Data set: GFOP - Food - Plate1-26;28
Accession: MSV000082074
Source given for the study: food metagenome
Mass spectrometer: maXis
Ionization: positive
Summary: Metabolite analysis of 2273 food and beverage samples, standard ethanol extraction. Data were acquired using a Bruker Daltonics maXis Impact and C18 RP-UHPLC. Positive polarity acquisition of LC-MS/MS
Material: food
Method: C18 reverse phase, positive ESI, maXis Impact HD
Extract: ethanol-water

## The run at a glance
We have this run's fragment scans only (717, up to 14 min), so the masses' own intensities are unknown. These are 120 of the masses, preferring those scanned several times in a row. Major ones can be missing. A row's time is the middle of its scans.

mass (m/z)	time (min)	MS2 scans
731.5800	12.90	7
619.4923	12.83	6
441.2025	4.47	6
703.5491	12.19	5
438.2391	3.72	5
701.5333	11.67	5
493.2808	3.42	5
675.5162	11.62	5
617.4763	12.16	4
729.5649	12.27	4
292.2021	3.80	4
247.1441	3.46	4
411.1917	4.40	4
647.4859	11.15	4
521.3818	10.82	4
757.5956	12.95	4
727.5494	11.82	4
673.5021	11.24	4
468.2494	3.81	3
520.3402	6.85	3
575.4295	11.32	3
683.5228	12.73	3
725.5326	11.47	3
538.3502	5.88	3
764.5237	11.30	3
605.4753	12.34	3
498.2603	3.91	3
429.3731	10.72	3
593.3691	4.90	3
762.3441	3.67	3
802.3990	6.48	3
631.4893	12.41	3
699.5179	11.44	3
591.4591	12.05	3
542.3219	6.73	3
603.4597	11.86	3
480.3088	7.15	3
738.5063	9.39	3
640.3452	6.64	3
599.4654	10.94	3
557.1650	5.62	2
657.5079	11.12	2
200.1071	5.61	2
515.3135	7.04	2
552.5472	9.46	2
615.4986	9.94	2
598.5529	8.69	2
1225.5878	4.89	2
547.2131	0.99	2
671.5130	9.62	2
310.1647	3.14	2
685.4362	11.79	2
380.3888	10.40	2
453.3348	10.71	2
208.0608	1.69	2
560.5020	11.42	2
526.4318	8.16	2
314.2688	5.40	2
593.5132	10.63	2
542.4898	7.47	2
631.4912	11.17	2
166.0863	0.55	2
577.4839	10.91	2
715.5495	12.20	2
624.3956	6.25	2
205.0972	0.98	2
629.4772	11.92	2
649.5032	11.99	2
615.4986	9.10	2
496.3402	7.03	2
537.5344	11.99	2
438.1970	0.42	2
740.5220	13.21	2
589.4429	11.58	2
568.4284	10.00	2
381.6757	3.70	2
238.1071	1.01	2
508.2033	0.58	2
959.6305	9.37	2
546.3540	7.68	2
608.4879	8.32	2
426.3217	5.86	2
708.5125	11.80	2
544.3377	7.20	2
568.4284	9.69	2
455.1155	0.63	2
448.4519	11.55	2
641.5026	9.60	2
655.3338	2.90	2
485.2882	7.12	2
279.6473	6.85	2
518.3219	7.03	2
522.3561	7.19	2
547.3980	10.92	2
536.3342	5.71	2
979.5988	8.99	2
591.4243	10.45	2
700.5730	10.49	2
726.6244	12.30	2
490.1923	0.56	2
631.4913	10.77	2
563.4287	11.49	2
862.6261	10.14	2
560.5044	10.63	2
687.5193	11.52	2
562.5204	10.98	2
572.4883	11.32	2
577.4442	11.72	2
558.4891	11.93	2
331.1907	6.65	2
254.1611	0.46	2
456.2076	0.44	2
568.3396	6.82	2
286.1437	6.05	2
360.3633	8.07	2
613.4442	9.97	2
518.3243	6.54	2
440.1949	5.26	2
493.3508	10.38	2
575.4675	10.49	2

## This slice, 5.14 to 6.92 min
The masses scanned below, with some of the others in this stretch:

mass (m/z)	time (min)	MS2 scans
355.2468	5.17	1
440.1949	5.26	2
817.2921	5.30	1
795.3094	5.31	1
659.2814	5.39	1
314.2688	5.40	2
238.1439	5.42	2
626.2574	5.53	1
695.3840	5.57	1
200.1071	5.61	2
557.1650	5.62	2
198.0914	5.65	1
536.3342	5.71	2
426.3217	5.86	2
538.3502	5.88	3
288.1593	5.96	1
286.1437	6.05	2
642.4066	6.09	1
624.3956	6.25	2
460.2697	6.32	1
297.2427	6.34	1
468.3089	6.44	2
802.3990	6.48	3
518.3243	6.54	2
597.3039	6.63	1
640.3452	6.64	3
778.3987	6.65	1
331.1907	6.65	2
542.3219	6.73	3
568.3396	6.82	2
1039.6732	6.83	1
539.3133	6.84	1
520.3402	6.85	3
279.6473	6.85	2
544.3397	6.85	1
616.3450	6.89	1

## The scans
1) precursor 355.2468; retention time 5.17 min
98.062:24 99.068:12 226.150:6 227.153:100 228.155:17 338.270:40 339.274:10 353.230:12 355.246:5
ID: Best ion formula, uncertain: C18H36NaO5+. Another ion of the same compound would help confirm this. Much of the strong signal is not assigned to this ion.

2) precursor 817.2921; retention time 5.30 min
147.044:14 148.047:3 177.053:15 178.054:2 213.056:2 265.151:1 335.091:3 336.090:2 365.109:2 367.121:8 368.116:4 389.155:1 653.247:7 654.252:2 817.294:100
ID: Best ion formula, uncertain: C44H46N2NaO12+. Another ion of the same compound would help confirm this. (p = 0.63).
Peak assignments:
147.044: C9H7O2+
177.053: C8H10NaO3+
335.091: C20H15O5+
365.109: C14H21O11+
368.116: C11H23NNaO11+
653.247: C35H38N2NaO9+
817.294: C44H46N2NaO12+ precursor

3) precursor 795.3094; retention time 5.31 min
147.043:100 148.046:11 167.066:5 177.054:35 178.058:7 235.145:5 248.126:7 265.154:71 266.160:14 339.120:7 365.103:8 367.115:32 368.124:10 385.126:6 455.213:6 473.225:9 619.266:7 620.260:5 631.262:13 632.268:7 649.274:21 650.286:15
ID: Best ion formula, uncertain: C44H47N2O12+.

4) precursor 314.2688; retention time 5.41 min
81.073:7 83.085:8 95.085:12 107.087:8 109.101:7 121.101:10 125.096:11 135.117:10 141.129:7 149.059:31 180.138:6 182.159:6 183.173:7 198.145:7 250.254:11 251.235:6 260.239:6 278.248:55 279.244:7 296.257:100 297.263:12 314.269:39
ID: Ion formula C18H36NO3+; adduct and structure open. This scan alone may not settle the call.

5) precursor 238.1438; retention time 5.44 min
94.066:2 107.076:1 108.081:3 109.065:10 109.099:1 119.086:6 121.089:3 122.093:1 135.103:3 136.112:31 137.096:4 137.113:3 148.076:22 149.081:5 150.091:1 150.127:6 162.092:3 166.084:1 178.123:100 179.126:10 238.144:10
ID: Likely formula C13H19NO3 ([M+H]+, ion C13H20NO3+). (p = 0.85).
Peak assignments:
109.065: C7H9O+
119.086: C9H11+
136.112: C9H14N+
148.076: C9H10NO+ (C4H10O2 lost)
150.127: C10H16N+ (C3H4O3 lost)
178.123: C11H16NO+ (C2H4O2 lost)
238.144: C13H20NO3+ precursor

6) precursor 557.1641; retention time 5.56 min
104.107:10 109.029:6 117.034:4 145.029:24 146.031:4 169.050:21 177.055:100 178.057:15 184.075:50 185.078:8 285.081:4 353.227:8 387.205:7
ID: Low-mass fragments fit 169.050 C8H9O4+, 109.029 C6H5O2+, 104.107 C5H14NO+. No confident formula. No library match.

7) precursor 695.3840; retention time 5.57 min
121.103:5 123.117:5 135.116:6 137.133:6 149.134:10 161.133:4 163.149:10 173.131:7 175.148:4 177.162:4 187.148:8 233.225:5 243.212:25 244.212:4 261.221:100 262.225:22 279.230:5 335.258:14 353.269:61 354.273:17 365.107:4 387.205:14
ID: Best ion formula, uncertain: C33H59O15+. (p = 0.55).
Peak assignments:
123.117: C9H15+
137.133: C10H17+
161.133: C12H17+
163.149: C12H19+
187.148: C14H19+
243.212: C18H27+
261.221: C18H29O+
335.258: C21H35O3+
353.269: C21H37O4+

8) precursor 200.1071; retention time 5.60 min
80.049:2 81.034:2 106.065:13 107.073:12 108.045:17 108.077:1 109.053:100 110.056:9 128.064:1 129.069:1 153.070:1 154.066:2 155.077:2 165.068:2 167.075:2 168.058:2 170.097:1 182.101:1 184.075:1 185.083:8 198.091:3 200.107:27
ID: [M+H]+ of C13H13NO; a weak lead is 3-(4-methylanilino)phenol, Cc1ccc(Nc2cccc(O)c2)cc1 or something close to it. (p = 0.50).
Peak assignments:
106.065: C7H8N+ (C6H6O lost)
107.073: C7H9N+•
108.045: C6H6NO+ (C7H8 lost)
109.053: C6H7NO+•
200.107: C13H14NO+ precursor

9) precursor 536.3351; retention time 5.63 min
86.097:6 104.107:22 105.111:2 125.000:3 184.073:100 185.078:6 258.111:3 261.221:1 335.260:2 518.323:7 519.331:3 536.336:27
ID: Tentatively the lipid LPC 18:2;O (C26H50NO8P, [M+H]+). (p = 0.94).
Peak assignments:
86.097: C5H12N+
104.107: C5H14NO+
184.073: C5H15NO4P+
518.323: C26H49NO7P+ (H2O lost)
536.336: C26H51NO8P+ precursor

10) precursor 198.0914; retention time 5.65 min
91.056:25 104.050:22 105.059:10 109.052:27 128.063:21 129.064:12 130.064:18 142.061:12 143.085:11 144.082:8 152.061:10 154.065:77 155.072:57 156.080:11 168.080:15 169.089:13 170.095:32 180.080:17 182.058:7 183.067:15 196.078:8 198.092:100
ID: Ion formula C13H12NO+; adduct and structure open. (p = 0.99).
Peak assignments:
104.050: C7H6N+ (C6H6O lost)
109.052: C6H7NO+•
128.063: C10H8+•
144.082: C10H10N+ (C3H2O lost)
154.065: C11H8N+ (C2H4O lost)
155.072: C11H9N+•
156.080: C11H10N+ (C2H2O lost)
168.080: C12H10N+ (CH2O lost)
169.089: C12H11N+•
198.092: C13H12NO+ precursor

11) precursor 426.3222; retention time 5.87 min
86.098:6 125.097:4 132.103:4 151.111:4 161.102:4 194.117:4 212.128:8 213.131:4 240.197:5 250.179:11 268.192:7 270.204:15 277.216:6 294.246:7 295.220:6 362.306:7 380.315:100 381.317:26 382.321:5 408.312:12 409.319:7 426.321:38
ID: Likely formula C24H43NO5 ([M+H]+, ion C24H44NO5+). (p = 0.90).
Peak assignments:
125.097: C8H13O+
132.103: C6H14NO2+
151.111: C10H15O+
212.128: C11H18NO3+
268.192: C15H26NO3+
277.216: C18H29O2+
362.306: C23H40NO2+ (CH2O2 + H2O lost)
380.315: C23H42NO3+ (CH2O2 lost)
408.312: C24H42NO4+ (H2O lost)
426.321: C24H44NO5+ precursor

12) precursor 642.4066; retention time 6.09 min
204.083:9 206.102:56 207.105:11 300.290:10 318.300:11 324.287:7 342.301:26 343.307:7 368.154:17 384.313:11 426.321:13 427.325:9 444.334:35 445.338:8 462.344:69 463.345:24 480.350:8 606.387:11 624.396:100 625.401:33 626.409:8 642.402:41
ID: Likely formula C30H59NO13 ([M+H]+, ion C30H60NO13+). (p = 0.72).
Structure candidates for C30H59NO13 [M+H]+, most likely first:
CCCCCCCCCCCCCCC(O)C(O)C(N)C(O)C1OC(CO)C(OC2OC(CO)C(O)C(O)C2O)C(O)C1O (14%)
CCCCCCCCCCCCCCCC(O)C(N)C(O)C1(CO)OC(OC2C(CO)OC(O)C(O)C2O)C(O)C(O)C1O (8%)
CCCCCCCCCCCCCCC(O)C(O)C(CO)NCC1(O)OCC(O)C(OC2OC(CO)C(O)C(O)C2O)C1O (6%)
none of these (72%)
Peak assignments:
206.102: C8H16NO5+
300.290: C18H38NO2+
318.300: C18H40NO3+
342.301: C20H40NO3+
444.334: C24H46NO6+
462.344: C24H48NO7+
606.387: C30H56NO11+ (2 H2O lost)
624.396: C30H58NO12+ (H2O lost)
642.402: C30H60NO13+ precursor

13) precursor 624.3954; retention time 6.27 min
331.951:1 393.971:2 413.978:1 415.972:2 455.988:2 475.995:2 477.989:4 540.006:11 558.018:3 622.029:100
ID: Best ion formula, uncertain: C30H58NO12+. Another ion of the same compound would help confirm this. Much of the strong signal is not assigned to this ion.

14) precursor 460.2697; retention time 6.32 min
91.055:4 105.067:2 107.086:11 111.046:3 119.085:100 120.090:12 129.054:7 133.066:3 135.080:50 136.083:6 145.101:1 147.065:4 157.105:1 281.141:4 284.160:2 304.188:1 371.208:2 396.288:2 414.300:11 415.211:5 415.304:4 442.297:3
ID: Best ion formula, uncertain: C26H38NO6+. This scan alone may not settle the call. (p = 0.70).
Peak assignments:
107.086: C8H11+
119.085: C9H11+
129.054: C6H9O3+
135.080: C9H11O+
415.211: C24H31O6+ (C2H7N lost)

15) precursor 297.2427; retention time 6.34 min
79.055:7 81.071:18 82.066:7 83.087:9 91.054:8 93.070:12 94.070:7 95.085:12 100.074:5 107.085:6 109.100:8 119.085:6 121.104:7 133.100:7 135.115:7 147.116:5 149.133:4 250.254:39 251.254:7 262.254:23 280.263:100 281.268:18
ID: Ion formula C18H33O3+; adduct and structure open. This scan alone may not settle the call. Much of the strong signal is not assigned to this ion.

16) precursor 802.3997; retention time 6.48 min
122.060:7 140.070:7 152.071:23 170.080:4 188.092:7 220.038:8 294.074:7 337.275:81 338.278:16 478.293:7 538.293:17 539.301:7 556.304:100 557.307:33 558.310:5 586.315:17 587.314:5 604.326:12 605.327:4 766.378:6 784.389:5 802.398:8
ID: Low-mass fragments fit 152.071 C8H10NO2+, 122.060 C7H8NO+. No confident formula. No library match.

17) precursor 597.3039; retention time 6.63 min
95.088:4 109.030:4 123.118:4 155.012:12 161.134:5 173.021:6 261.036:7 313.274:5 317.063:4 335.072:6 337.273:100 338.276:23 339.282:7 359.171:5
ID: Tentatively the lipid LPI 18:2 (C27H49O12P, [M+H]+). (p = 0.66).
Peak assignments:
173.021: C3H10O6P+
261.036: C6H14O9P+
313.274: C19H37O3+
337.273: C21H37O3+
359.171: C17H27O8+

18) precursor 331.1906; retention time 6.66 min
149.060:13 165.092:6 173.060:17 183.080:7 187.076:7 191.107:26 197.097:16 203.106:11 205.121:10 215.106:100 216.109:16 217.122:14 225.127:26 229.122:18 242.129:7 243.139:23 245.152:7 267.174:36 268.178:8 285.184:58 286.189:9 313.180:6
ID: Neutral formula C20H26O4 ([M+H]+); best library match carnosol, SMILES CC(C)c1cc2c(c(O)c1O)C13CCCC(C)(C)C1CC2OC3=O.
Peak assignments:
149.060: C9H9O2+
173.060: C11H9O2+
183.080: C13H11O+
187.076: C12H11O2+
191.107: C12H15O2+
197.097: C14H13O+
203.106: C13H15O2+
215.106: C14H15O2+
217.122: C14H17O2+
225.127: C16H17O+
229.122: C15H17O2+
243.139: C16H19O2+ (C4H8O2 lost)
267.174: C19H23O+ (CH2O2 + H2O lost)
285.184: C19H25O2+ (CH2O2 lost)
313.180: C20H25O3+ (H2O lost)

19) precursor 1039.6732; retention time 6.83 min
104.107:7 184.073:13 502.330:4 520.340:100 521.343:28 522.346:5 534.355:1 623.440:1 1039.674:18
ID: Best ion formula, uncertain: C52H101N2O14P2+. Much of the strong signal is not assigned to this ion.

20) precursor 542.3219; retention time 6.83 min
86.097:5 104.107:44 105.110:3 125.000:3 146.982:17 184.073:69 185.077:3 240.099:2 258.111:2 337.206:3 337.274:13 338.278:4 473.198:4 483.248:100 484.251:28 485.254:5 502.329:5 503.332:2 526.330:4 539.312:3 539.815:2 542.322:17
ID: Probably LPC 18:2, C26H50NO7P, as [M+Na]+. (p = 0.81).
Peak assignments:
86.097: C5H12N+
104.107: C5H14NO+
146.982: C2H5NaO4P+
337.274: C21H37O3+
483.248: C23H41NaO7P+ (C3H9N lost)

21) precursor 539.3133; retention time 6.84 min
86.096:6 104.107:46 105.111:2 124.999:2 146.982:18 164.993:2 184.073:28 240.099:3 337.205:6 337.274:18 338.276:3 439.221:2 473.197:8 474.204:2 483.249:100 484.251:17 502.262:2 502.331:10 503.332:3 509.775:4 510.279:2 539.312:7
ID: Best ion formula, uncertain: C29H48O7P+. Another ion of the same compound would help confirm this.

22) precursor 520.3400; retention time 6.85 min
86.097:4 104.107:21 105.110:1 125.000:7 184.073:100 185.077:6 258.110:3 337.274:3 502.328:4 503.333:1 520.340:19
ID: lysophosphatidylcholine; LPC 18:2; C26H50NO7P; [M+H]+. Double-bond position and branching are not determined.
Peak assignments:
104.107: C5H14NO+
125.000: C2H6O4P+
184.073: C5H15NO4P+
502.328: C26H49NO6P+ (H2O lost)
520.340: C26H51NO7P+ precursor

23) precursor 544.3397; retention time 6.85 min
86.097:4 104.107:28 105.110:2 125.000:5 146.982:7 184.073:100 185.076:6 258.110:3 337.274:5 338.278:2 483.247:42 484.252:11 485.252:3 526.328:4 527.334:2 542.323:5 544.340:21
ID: Probably LPC 20:4, C28H50NO7P, as [M+H]+. (p = 0.73).
Peak assignments:
104.107: C5H14NO+
125.000: C2H6O4P+
184.073: C5H15NO4P+
337.274: C21H37O3+
544.340: C28H51NO7P+ precursor

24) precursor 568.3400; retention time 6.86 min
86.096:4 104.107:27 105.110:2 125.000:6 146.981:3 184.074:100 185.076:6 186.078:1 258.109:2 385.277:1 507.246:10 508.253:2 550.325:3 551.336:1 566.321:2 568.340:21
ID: Probably LPC 22:6, C30H50NO7P, as [M+H]+. (p = 0.83).
Peak assignments:
104.107: C5H14NO+
125.000: C2H6O4P+
184.074: C5H15NO4P+
568.340: C30H51NO7P+ precursor

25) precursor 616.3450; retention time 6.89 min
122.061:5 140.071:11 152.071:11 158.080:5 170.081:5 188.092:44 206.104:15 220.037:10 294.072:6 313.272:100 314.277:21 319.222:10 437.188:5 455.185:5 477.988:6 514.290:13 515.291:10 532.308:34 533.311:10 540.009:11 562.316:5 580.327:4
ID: Best ion formula, uncertain: C27H55NO12P+. This scan alone may not settle the call.

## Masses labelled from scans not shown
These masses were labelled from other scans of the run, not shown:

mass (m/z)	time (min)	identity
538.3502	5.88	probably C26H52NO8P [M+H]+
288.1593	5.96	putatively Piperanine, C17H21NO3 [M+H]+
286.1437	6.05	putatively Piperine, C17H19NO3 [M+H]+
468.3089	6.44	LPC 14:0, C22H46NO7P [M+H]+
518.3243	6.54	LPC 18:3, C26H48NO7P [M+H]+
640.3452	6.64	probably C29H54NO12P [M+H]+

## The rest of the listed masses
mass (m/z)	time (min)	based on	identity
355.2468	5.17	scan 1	tentatively C18H36NaO5+ (the spectrum may be mixed)
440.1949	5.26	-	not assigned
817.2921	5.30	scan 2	tentatively C44H46N2NaO12+
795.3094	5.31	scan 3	tentatively C44H47N2O12+
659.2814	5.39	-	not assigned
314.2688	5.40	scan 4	probably C18H36NO3+
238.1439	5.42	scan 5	probably C13H19NO3 [M+H]+
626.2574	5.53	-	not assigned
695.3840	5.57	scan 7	tentatively C33H59O15+
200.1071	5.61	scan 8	tentatively 3-(4-methylanilino)phenol or an isomer, C13H13NO [M+H]+
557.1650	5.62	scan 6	not assigned
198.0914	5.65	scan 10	C13H12NO+
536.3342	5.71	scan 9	tentatively LPC 18:2;O, C26H50NO8P [M+H]+
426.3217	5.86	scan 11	probably C24H43NO5 [M+H]+
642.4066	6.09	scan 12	probably C30H59NO13 [M+H]+
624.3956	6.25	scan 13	tentatively C30H58NO12+ (the spectrum may be mixed)
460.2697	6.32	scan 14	tentatively C26H38NO6+
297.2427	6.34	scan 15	probably C18H33O3+ (the spectrum may be mixed)
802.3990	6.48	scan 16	not assigned
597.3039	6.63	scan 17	tentatively LPI 18:2, C27H49O12P [M+H]+
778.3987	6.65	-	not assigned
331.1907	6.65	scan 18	putatively carnosol, C20H26O4 [M+H]+
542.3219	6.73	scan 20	likely LPC 18:2, C26H50NO7P [M+Na]+
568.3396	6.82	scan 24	likely LPC 22:6, C30H50NO7P [M+H]+
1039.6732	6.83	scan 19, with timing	probably [2M+H]+ of the molecule that gives 520.3402 (LPC 18:2)
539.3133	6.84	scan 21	tentatively C29H48O7P+
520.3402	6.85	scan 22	LPC 18:2, C26H50NO7P [M+H]+
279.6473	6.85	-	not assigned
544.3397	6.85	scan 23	likely LPC 20:4, C28H50NO7P [M+H]+
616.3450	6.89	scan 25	tentatively C27H55NO12P+

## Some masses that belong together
- At 6.85 min, 2 masses probably come from one molecule, LPC 18:2 (C26H50NO7P): 520.3402 [M+H]+ and 1039.6732 [2M+H]+.